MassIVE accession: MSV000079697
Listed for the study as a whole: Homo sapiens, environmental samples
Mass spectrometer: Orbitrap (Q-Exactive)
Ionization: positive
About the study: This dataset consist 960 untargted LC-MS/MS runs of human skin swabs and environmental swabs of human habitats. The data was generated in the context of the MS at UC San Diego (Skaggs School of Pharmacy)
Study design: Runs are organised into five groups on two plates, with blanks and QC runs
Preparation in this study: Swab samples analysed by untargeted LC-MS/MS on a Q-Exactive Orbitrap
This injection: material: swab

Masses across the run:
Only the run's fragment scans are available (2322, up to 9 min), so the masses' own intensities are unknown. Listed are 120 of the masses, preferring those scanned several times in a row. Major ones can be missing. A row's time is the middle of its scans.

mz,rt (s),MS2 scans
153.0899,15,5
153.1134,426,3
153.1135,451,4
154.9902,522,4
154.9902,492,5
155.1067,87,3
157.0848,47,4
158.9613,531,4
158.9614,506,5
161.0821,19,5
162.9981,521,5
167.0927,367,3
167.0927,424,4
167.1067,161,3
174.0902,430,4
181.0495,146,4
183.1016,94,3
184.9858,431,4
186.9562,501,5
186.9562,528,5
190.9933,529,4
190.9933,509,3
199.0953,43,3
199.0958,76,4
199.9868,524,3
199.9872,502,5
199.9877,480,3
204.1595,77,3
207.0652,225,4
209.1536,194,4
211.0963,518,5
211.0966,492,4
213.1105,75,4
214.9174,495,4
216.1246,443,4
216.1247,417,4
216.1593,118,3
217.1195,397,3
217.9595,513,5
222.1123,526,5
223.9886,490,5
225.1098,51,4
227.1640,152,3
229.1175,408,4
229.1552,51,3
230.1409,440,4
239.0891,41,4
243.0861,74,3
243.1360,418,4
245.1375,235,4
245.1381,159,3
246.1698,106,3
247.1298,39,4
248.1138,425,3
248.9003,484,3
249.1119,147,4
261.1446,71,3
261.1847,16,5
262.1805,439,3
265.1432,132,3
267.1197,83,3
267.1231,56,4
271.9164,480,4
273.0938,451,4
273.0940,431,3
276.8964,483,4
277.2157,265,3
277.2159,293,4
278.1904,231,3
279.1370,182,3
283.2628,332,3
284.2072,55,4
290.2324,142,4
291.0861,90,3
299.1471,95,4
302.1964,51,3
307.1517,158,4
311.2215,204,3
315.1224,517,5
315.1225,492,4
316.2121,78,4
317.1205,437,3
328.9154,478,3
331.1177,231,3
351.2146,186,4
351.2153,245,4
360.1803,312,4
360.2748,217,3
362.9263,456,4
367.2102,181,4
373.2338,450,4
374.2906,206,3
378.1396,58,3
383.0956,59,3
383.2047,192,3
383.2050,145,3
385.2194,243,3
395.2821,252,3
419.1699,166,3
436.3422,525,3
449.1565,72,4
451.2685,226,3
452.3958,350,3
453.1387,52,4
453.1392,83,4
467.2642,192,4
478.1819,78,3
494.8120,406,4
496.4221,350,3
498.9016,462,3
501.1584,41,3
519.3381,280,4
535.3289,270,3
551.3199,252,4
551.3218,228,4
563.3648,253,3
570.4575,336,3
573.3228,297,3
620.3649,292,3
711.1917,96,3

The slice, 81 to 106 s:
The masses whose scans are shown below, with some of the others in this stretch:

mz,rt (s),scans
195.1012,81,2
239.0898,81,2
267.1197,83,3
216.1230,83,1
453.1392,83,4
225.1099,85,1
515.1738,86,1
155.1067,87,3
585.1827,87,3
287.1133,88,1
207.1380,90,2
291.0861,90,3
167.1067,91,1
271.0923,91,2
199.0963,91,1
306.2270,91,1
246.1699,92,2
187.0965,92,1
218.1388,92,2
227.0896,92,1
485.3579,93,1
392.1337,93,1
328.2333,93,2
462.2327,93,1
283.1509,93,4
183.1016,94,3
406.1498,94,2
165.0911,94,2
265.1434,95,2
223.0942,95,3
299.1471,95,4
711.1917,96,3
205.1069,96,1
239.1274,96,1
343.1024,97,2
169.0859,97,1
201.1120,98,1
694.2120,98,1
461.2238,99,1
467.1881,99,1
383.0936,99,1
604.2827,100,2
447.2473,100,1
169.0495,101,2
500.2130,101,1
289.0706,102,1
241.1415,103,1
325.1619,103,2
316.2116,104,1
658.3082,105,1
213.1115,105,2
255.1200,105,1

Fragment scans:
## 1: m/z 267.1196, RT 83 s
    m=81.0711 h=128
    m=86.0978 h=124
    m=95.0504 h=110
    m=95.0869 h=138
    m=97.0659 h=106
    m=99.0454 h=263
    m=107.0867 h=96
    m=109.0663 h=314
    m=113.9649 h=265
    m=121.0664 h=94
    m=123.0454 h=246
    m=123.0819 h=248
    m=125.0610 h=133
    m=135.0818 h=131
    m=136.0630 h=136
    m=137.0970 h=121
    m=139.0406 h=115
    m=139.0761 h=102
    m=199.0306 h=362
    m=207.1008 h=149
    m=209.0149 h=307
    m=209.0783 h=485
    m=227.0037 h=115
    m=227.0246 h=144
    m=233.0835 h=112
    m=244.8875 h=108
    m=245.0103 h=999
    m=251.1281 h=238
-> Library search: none. Formula: undetermined. Small ions: 139.0761 C8H11O2+, 137.0970 C9H13O+.

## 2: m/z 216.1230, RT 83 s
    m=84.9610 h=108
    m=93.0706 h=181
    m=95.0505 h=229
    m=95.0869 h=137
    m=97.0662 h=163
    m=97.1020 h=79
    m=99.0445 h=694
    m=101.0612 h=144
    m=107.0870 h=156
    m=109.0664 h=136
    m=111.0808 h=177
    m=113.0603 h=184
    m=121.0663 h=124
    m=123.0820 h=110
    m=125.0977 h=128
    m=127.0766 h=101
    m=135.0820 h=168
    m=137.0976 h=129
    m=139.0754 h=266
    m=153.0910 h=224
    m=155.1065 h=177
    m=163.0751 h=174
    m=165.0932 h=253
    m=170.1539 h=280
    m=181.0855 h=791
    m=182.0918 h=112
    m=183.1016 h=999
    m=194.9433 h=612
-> C10H18NO4+; most likely C10H14O4 as [M+NH4]+. No structure assigned.

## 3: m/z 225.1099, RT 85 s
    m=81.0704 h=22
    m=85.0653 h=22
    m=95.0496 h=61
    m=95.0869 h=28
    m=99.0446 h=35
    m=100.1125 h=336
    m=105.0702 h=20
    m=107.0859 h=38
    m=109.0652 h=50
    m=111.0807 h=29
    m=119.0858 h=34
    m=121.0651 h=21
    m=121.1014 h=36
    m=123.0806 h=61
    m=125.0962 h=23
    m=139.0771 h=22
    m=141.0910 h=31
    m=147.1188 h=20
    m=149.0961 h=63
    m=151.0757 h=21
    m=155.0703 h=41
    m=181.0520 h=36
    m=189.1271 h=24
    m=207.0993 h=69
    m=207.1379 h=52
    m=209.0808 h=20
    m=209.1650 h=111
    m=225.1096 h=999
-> Tentative composition C10H18NaO4+.

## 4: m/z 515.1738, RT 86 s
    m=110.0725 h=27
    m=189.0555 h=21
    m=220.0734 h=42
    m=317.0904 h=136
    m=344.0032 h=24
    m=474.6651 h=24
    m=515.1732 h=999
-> Tentative composition C21H32NaO13+. A better scan would help confirm this.

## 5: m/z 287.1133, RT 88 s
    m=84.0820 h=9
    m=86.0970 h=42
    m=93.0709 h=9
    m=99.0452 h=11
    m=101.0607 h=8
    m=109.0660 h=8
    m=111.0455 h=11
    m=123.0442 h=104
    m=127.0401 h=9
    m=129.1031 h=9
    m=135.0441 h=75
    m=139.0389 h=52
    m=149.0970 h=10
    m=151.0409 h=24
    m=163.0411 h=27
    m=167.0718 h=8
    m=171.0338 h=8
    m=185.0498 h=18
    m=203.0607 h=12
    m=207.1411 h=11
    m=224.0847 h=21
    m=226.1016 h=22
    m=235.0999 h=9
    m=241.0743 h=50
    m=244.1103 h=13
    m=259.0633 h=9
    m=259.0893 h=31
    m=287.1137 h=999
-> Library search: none. Ranked ion formulas (unconfirmed): C14H15N4O3+, score 0.38. Small ions: 129.1031 C6H13N2O+, 123.0442 C7H7O2+, 86.0970 C5H12N+. Often a marker: 86.0970 (leucine or isoleucine immonium); isomers are possible.

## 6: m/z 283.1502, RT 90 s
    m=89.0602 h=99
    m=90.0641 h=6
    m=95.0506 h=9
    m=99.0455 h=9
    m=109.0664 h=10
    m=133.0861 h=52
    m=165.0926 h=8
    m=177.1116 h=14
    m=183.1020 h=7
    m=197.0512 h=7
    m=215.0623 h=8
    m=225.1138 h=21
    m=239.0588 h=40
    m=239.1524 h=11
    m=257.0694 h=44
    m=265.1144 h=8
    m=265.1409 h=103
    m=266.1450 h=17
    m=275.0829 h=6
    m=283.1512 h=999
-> Tentative composition C13H24NaO5+. A better scan would help confirm this. Estimated probability 0.84.
Assigned peaks: 283.1512: precursor; 265.1409: C13H22NaO4+ (H2O lost); 183.1020: C10H15O3+; 177.1116: C8H17O4+; 133.0861: C6H13O3+; 89.0602: C4H9O2+

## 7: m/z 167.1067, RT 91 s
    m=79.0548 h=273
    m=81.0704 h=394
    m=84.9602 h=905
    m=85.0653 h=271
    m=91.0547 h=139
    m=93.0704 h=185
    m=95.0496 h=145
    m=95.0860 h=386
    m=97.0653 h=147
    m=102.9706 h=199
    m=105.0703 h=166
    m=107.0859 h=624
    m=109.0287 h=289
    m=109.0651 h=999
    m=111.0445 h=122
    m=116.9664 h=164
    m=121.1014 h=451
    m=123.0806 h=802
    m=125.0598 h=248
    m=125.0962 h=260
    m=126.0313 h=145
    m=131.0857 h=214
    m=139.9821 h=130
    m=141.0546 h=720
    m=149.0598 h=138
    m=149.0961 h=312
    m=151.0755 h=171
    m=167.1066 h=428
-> C10H15O2+; most likely C10H14O2 as [M+H]+. No structure assigned. Estimated probability 0.86.
Assigned peaks: 167.1066: precursor; 151.0755: C9H11O2+ (CH4 lost); 149.0961: C10H13O+ (H2O lost); 131.0857: C10H11+ (2 H2O lost); 125.0598: C7H9O2+ (C3H6 lost); 111.0445: C6H7O2+ (C4H8 lost); 109.0651: C7H9O+ (C3H6O lost); 109.0287: C6H5O2+ (C4H10 lost); 107.0859: C8H11+ (C2H4O2 lost); 105.0703: C8H9+ (C2H6O2 lost); 97.0653: C6H9O+ (C4H6O lost); 95.0860: C7H11+ (C3H4O2 lost); 95.0496: C6H7O+ (C4H8O lost); 93.0704: C7H9+ (C3H6O2 lost); 91.0547: C7H7+ (C3H8O2 lost); 85.0653: C5H9O+ (C5H6O lost); 81.0704: C6H9+ (C4H6O2 lost); 79.0548: C6H7+ (C4H8O2 lost)

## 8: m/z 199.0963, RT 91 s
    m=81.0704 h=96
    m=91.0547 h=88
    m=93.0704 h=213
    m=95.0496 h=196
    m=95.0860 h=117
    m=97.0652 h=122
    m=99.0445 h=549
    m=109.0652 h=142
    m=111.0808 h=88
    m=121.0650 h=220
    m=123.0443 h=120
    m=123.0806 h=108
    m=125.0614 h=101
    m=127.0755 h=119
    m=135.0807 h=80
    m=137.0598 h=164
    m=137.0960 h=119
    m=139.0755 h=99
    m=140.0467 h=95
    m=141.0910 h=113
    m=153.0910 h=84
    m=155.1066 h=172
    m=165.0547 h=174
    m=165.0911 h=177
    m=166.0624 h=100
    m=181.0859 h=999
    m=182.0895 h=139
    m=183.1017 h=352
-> The ion is C10H15O4+. Estimated probability 1.00.
Assigned peaks: 181.0859: C10H13O3+ (H2O lost); 165.0547: C9H9O3+; 155.1066: C9H15O2+ (CO2 lost); 153.0910: C9H13O2+ (CH2O2 lost); 141.0910: C8H13O2+ (C2H2O2 lost); 139.0755: C8H11O2+ (C2H4O2 lost); 137.0960: C9H13O+ (CH2O3 lost); 137.0598: C8H9O2+ (C2H6O2 lost); 127.0755: C7H11O2+ (C3H4O2 lost); 123.0443: C7H7O2+ (C3H8O2 lost); 121.0650: C8H9O+ (C2H6O3 lost); 111.0808: C7H11O+ (C3H4O3 lost); 109.0652: C7H9O+ (C3H6O3 lost); 99.0445: C5H7O2+; 97.0652: C6H9O+; 95.0860: C7H11+; 95.0496: C6H7O+; 93.0704: C7H9+; 91.0547: C7H7+; 81.0704: C6H9+

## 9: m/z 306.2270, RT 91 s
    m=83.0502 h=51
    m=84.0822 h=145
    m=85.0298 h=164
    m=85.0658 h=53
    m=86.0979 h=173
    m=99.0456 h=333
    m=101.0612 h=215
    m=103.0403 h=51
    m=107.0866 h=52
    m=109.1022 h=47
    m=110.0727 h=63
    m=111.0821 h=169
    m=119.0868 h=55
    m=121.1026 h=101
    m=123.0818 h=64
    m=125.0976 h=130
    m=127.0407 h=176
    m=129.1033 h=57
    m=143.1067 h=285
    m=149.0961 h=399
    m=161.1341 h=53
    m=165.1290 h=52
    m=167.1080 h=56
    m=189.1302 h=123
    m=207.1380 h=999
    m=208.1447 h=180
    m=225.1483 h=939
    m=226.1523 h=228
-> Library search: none. Ranked ion formulas (unconfirmed): C15H32NO5+, score 0.46. Small ions: 143.1067 C8H15O2+.

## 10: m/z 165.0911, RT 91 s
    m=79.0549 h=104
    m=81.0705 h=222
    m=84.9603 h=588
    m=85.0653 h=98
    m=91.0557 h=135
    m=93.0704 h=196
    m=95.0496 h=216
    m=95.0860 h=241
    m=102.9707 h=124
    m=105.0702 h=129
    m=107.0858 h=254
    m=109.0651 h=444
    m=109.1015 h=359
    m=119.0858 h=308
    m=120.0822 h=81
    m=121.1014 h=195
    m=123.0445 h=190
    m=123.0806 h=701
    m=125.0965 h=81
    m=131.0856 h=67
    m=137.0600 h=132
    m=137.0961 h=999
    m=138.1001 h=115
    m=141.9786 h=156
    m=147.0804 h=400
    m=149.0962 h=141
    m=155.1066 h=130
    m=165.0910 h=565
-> The ion is C10H13O2+. Estimated probability 0.96.
Assigned peaks: 165.0910: precursor; 147.0804: C10H11O+ (H2O lost); 137.0961: C9H13O+ (CO lost); 137.0600: C8H9O2+ (C2H4 lost); 123.0445: C7H7O2+ (C3H6 lost); 119.0858: C9H11+ (CH2O2 lost); 109.1015: C8H13+ (C2O2 lost); 109.0651: C7H9O+ (C3H4O lost); 107.0858: C8H11+ (C2H2O2 lost); 105.0702: C8H9+ (C2H4O2 lost); 95.0860: C7H11+ (C3H2O2 lost); 95.0496: C6H7O+ (C4H6O lost); 93.0704: C7H9+ (C3H4O2 lost); 85.0653: C5H9O+ (C5H4O lost); 81.0705: C6H9+ (C4H4O2 lost); 79.0549: C6H7+ (C4H6O2 lost)

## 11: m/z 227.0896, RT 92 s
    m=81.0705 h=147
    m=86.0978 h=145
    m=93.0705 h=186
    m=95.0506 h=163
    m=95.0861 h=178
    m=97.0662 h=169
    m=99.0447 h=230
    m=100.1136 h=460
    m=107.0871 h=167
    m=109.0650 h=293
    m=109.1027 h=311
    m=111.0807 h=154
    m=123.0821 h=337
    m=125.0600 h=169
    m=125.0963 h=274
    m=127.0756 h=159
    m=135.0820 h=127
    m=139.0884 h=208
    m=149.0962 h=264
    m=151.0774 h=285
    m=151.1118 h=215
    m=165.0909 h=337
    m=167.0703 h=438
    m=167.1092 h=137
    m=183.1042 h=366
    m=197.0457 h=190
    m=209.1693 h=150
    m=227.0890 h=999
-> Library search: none. Formula: undetermined. Small ions: 151.1118 C10H15O+, 149.0962 C10H13O+, 127.0756 C7H11O2+, 111.0807 C7H11O+, 109.0650 C7H9O+, 99.0447 C5H7O2+, 95.0861 C7H11+, 81.0705 C6H9+.

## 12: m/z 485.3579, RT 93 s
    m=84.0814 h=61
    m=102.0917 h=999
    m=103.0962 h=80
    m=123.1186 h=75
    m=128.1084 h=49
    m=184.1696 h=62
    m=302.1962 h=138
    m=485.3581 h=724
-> [M+H]+ of C26H48N2O6, probably CC1(C)CC(OC(=O)CCC(=O)OC2CC(C)(C)N(CCO)C(C)(C)C2)CC(C)(C)N1CCO. Estimated probability 0.72.
Structure candidates for C26H48N2O6 [M+H]+, most likely first: CC1(C)CC(OC(=O)CCC(=O)OC2CC(C)(C)N(CCO)C(C)(C)C2)CC(C)(C)N1CCO 72%; CCON1C(C)(C)CC(OC(=O)CCC(=O)OC2CC(C)(C)N(OCC)C(C)(C)C2)CC1(C)C 4%; other 24%
Assigned peaks: 485.3581: precursor; 302.1962: C15H28NO5+ (piece *OC(=O)CCC(=O)OC1CC(C)(C)N(CCO)C(C)(C)C1); 184.1696: C11H22NO+ (piece *C1CC(C)(C)N(CCO)C(C)(C)C1); 102.0917: C5H12NO+; 84.0814: C5H10N+ tetrahydropyridinium (piperidine type)

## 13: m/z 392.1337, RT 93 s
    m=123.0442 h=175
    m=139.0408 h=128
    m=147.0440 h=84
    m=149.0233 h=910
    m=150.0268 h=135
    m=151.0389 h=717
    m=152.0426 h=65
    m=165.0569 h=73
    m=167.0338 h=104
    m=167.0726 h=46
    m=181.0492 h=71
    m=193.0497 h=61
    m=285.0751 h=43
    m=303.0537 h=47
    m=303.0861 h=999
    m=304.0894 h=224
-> C19H22NO8+; most likely C19H18O8 as [M+NH4]+. No structure assigned. Estimated probability 0.89.
Assigned peaks: 303.0861: C16H15O6+ (C3H7NO2 lost); 285.0751: C16H13O5+; 193.0497: C10H9O4+; 181.0492: C9H9O4+; 167.0338: C8H7O4+; 151.0389: C8H7O3+; 149.0233: C8H5O3+; 147.0440: C9H7O2+; 123.0442: C7H7O2+

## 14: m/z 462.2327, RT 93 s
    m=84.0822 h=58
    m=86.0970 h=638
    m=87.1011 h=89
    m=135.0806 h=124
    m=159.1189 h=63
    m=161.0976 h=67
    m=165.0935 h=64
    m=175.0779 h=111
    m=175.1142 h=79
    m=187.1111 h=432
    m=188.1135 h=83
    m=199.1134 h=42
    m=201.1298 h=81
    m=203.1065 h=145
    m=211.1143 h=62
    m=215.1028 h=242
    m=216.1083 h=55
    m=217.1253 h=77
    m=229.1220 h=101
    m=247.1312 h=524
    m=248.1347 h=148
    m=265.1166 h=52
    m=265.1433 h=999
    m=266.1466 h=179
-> The ion is C21H36NO10+. A better scan would help confirm this. Estimated probability 0.97.
Assigned peaks: 265.1433: C15H21O4+; 229.1220: C15H17O2+; 203.1065: C13H15O2+; 187.1111: C13H15O+

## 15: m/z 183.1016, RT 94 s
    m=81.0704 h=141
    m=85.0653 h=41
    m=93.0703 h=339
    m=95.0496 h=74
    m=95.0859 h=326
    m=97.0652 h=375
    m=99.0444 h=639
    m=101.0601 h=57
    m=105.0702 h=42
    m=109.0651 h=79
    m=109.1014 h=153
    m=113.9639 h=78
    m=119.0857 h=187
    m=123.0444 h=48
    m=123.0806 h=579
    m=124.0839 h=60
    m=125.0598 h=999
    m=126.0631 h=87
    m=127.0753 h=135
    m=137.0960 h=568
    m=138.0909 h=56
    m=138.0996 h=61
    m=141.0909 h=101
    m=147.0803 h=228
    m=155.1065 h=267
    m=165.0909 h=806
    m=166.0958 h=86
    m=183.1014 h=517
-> The ion is C10H15O3+. Estimated probability 1.00.
Assigned peaks: 183.1014: precursor; 165.0909: C10H13O2+ (H2O lost); 155.1065: C9H15O2+ (CO lost); 147.0803: C10H11O+ (2 H2O lost); 141.0909: C8H13O2+ (C2H2O lost); 137.0960: C9H13O+ (CH2O2 lost); 127.0753: C7H11O2+ (C3H4O lost); 125.0598: C7H9O2+ (C3H6O lost); 123.0444: C7H7O2+ (C3H8O lost); 119.0857: C9H11+ (CH2O2 + H2O lost); 109.1014: C8H13+ (C2H2O3 lost); 109.0651: C7H9O+ (C3H6O2 lost); 105.0702: C8H9+ (C2H6O3 lost); 101.0601: C5H9O2+ (C5H6O lost); 99.0444: C5H7O2+ (C5H8O lost); 97.0652: C6H9O+ (C4H6O2 lost); 95.0859: C7H11+ (C3H4O3 lost); 95.0496: C6H7O+ (C4H8O2 lost); 93.0703: C7H9+ (C3H6O3 lost); 85.0653: C5H9O+ (C5H6O2 lost); 81.0704: C6H9+

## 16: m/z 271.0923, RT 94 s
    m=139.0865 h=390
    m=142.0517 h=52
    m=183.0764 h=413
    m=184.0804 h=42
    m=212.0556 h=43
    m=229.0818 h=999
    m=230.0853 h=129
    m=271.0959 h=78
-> C11H15N2O6+; most likely C11H14N2O6 as [M+H]+. No structure assigned. A better scan would help confirm this. Estimated probability 0.83.
Assigned peaks: 271.0959: precursor; 229.0818: C9H13N2O5+ (C2H2O lost); 212.0556: C9H10NO5+ (C2H5NO lost); 183.0764: C8H11N2O3+ (C3H4O3 lost); 139.0865: C7H11N2O+

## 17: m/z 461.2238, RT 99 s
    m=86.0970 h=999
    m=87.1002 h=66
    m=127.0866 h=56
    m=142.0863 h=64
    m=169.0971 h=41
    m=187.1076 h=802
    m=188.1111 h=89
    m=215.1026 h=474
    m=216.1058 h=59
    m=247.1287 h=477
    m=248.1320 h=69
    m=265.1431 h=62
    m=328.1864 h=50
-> C19H33N4O9+; most likely C19H32N4O9 as [M+H]+. No structure assigned. A better scan would help confirm this. Estimated probability 0.92.
Assigned peaks: 328.1864: C15H26N3O5+; 265.1431: C15H21O4+; 247.1287: C10H19N2O5+; 215.1026: C9H15N2O4+; 187.1076: C8H15N2O3+; 169.0971: C8H13N2O2+; 142.0863: C7H12NO2+; 127.0866: C6H11N2O+; 86.0970: C5H12N+

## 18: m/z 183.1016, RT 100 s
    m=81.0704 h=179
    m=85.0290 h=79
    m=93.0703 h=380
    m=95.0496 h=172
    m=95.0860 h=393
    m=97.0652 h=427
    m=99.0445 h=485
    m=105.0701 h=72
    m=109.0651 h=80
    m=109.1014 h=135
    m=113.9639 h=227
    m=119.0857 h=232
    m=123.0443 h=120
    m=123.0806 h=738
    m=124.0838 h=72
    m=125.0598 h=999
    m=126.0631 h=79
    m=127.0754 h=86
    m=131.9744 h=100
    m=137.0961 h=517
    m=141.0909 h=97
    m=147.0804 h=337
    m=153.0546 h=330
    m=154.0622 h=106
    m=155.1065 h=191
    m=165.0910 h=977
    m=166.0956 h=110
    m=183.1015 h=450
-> The ion is C10H15O3+. Estimated probability 1.00.
Assigned peaks: 183.1015: precursor; 165.0910: C10H13O2+ (H2O lost); 155.1065: C9H15O2+ (CO lost); 154.0622: C8H10O3+•; 153.0546: C8H9O3+ (C2H6 lost); 147.0804: C10H11O+ (2 H2O lost); 141.0909: C8H13O2+ (C2H2O lost); 137.0961: C9H13O+ (CH2O2 lost); 127.0754: C7H11O2+ (C3H4O lost); 125.0598: C7H9O2+ (C3H6O lost); 123.0443: C7H7O2+ (C3H8O lost); 119.0857: C9H11+ (CH2O2 + H2O lost); 109.1014: C8H13+ (C2H2O3 lost); 109.0651: C7H9O+ (C3H6O2 lost); 105.0701: C8H9+ (C2H6O3 lost); 99.0445: C5H7O2+ (C5H8O lost); 97.0652: C6H9O+ (C4H6O2 lost); 95.0860: C7H11+ (C3H4O3 lost); 95.0496: C6H7O+ (C4H8O2 lost); 93.0703: C7H9+ (C3H6O3 lost); 85.0290: C4H5O2+ (C6H10O lost); 81.0704: C6H9+

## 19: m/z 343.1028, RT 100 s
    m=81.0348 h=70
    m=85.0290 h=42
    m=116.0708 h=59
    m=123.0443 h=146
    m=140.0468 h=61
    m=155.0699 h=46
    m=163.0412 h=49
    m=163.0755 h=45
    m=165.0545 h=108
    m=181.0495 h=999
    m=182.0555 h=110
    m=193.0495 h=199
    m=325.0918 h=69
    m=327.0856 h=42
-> The ion is C15H19O9+. Estimated probability 0.99.
Assigned peaks: 325.0918: C15H17O8+ (H2O lost); 193.0495: C10H9O4+; 181.0495: C9H9O4+; 165.0545: C9H9O3+; 163.0755: C10H11O2+; 155.0699: C8H11O3+; 123.0443: C7H7O2+; 85.0290: C4H5O2+

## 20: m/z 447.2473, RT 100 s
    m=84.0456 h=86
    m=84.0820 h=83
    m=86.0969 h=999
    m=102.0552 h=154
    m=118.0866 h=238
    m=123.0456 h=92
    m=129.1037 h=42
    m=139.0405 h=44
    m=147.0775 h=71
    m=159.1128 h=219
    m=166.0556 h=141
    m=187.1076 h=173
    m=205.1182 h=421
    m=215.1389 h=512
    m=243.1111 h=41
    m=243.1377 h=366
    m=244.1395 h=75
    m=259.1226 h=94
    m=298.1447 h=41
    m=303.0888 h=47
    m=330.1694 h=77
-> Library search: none. Formula: undetermined. Small ions: 118.0866 C5H12NO2+, 102.0552 C4H8NO2+, 86.0969 C5H12N+. Often a marker: 86.0969 (leucine or isoleucine immonium); isomers are possible.

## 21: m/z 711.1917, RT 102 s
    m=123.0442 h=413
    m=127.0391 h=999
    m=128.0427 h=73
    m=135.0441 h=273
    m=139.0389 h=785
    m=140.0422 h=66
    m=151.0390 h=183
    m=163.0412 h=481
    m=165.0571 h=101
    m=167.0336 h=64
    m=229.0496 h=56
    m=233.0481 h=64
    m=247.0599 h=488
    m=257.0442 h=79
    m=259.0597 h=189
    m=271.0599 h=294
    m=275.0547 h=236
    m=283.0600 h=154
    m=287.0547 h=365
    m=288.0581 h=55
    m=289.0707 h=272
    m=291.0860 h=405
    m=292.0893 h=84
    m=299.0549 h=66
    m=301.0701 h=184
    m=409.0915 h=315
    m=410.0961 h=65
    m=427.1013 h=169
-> C35H35O16+; most likely C35H34O16 as [M+H]+. No structure assigned. Estimated probability 0.98.
Structure candidates for C35H34O16 [M+H]+, most likely first: Oc1cc(O)c2c(c1)OC(c1ccc(O)c(O)c1)C(OC1OCC(O)C(O)C1O)C2c1c(O)cc(O)c2c1OC(c1ccc(O)c(O)c1)C(O)C2 (in silico) 16%; Oc1cc(O)c2c(c1)OC(c1ccc(O)c(O)c1)C(O)C2c1c(OC2OCC(O)C(O)C2O)cc(O)c2c1OC(c1ccc(O)c(O)c1)C(O)C2 6%; other 78%
Assigned peaks: 427.1013: C22H19O9+; 409.0915: C22H17O8+; 301.0701: C16H13O6+; 299.0549: C16H11O6+; 291.0860: C15H15O6+; 289.0707: C15H13O6+; 287.0547: C15H11O6+; 283.0600: C16H11O5+; 275.0547: C14H11O6+; 271.0599: C15H11O5+; 259.0597: C14H11O5+; 257.0442: C14H9O5+; 247.0599: C13H11O5+; 229.0496: C13H9O4+; 167.0336: C8H7O4+; 151.0390: C8H7O3+; 139.0389: C7H7O3+; 135.0441: C8H7O2+; 127.0391: C6H7O3+; 123.0442: C7H7O2+

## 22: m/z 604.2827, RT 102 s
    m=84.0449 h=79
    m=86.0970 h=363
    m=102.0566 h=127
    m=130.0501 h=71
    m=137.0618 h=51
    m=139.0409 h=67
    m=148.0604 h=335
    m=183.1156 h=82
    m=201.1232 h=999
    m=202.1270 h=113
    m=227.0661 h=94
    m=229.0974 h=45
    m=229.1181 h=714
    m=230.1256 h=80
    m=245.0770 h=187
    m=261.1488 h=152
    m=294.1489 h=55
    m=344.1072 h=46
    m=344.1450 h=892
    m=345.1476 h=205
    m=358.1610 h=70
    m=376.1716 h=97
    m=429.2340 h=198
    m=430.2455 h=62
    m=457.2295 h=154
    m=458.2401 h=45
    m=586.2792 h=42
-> C25H42N5O12+; most likely C25H41N5O12 as [M+H]+. No structure assigned. Estimated probability 0.90.
Structure candidates for C25H41N5O12 [M+H]+, most likely first: CCC(C)C(N)C(=O)NC(CC(=O)O)C(=O)NC(CC(=O)O)C(=O)NC(C(=O)NC(CCC(=O)O)C(=O)O)C(C)CC (in silico) 7%; CCC(C)C(NC(=O)C(CC(=O)O)NC(=O)C(CC(=O)O)NC(=O)C(N)CC(C)C)C(=O)NC(CCC(=O)O)C(=O)O (in silico) 5%; other 88%
Assigned peaks: 376.1716: C15H26N3O8+; 358.1610: C15H24N3O7+; 344.1450: C14H22N3O7+; 294.1489: C19H20NO2+; 261.1488: C16H21O3+; 245.0770: C9H13N2O6+; 230.1256: C8H16N5O3+; 229.1181: C10H17N2O4+; 229.0974: C13H13N2O2+; 227.0661: C9H11N2O5+; 201.1232: C9H17N2O3+; 148.0604: C5H10NO4+; 130.0501: C5H8NO3+; 86.0970: C5H12N+; 84.0449: C4H6NO+

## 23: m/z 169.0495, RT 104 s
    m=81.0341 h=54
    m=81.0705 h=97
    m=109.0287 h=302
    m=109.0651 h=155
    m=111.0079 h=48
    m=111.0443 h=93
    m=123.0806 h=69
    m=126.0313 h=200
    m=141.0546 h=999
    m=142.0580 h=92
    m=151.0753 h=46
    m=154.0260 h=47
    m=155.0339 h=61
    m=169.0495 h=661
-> The ion is C8H9O4+. Estimated probability 1.00.
Assigned peaks: 169.0495: precursor; 155.0339: C7H7O4+ (CH2 lost); 141.0546: C7H9O3+ (CO lost); 126.0313: C6H6O3+•; 111.0443: C6H7O2+ (C2H2O2 lost); 111.0079: C5H3O3+ (C3H6O lost); 109.0287: C6H5O2+ (C2H4O2 lost); 81.0705: C6H9+ (C2O4 lost); 81.0341: C5H5O+ (C3H4O3 lost)

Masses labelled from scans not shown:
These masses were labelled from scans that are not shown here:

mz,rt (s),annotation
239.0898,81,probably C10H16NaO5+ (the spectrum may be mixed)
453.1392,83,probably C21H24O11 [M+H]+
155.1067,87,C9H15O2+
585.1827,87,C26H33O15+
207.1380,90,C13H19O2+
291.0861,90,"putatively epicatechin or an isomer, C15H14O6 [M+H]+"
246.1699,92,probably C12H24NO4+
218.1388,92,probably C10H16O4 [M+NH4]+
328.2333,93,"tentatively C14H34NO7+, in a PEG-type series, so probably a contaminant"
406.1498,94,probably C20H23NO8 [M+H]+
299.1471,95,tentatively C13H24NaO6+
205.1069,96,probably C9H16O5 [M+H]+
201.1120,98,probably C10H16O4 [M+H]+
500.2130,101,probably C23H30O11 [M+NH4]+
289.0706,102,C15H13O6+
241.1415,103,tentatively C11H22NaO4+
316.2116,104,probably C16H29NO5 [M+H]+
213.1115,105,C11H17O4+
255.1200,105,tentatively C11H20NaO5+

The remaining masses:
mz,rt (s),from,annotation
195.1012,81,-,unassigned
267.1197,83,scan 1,unassigned
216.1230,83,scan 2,probably C10H14O4 [M+NH4]+
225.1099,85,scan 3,tentatively C10H18NaO4+
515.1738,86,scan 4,tentatively C21H32NaO13+
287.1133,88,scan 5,unassigned
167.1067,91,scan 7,probably C10H14O2 [M+H]+
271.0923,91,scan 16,probably C11H14N2O6 [M+H]+
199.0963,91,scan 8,C10H15O4+
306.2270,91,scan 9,unassigned
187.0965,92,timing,probably [M+H-H2O]+ of the molecule that gives 205.1069 (C9H16O5)
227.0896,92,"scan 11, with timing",probably [M+Na]+ of the molecule that gives 205.1069 (C9H16O5)
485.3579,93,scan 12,"likely CC1(C)CC(OC(=O)CCC(=O)OC2CC(C)(C)N(CCO)C(C)(C)C2)CC(C)(C)N1CCO, C26H48N2O6 [M+H]+, usually a lab contaminant"
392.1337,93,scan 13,probably C19H18O8 [M+NH4]+
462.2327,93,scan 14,probably C21H36NO10+
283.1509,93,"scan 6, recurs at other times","tentatively C13H24NaO5+ (perhaps background, or a peak's tail)"
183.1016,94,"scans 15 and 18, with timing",probably [M+H-H2O]+ of the molecule that gives 201.1120 (C10H16O4)
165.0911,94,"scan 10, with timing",probably [M+H-2H2O]+ of the molecule that gives 201.1120 (C10H16O4)
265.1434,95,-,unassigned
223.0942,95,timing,probably [M+Na]+ of the molecule that gives 201.1120 (C10H16O4)
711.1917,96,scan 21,probably C35H34O16 [M+H]+
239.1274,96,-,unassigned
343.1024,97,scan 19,C15H19O9+
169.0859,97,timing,probably [M+H-2H2O]+ of the molecule that gives 205.1069 (C9H16O5)
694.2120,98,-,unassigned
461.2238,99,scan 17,probably C19H32N4O9 [M+H]+
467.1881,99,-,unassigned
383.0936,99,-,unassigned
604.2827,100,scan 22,probably C25H41N5O12 [M+H]+
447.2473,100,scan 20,unassigned
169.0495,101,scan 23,C8H9O4+
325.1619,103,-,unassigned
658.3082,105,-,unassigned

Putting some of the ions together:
- At 96 s, 4 masses probably come from one molecule, C9H16O5: 205.1069 [M+H]+, 227.0896 [M+Na]+, 187.0965 [M+H-H2O]+ and 169.0859 [M+H-2H2O]+.
- At 98 s, 4 masses probably come from one molecule, C10H16O4: 201.1120 [M+H]+, 223.0942 [M+Na]+, 183.1016 [M+H-H2O]+ and 165.0911 [M+H-2H2O]+.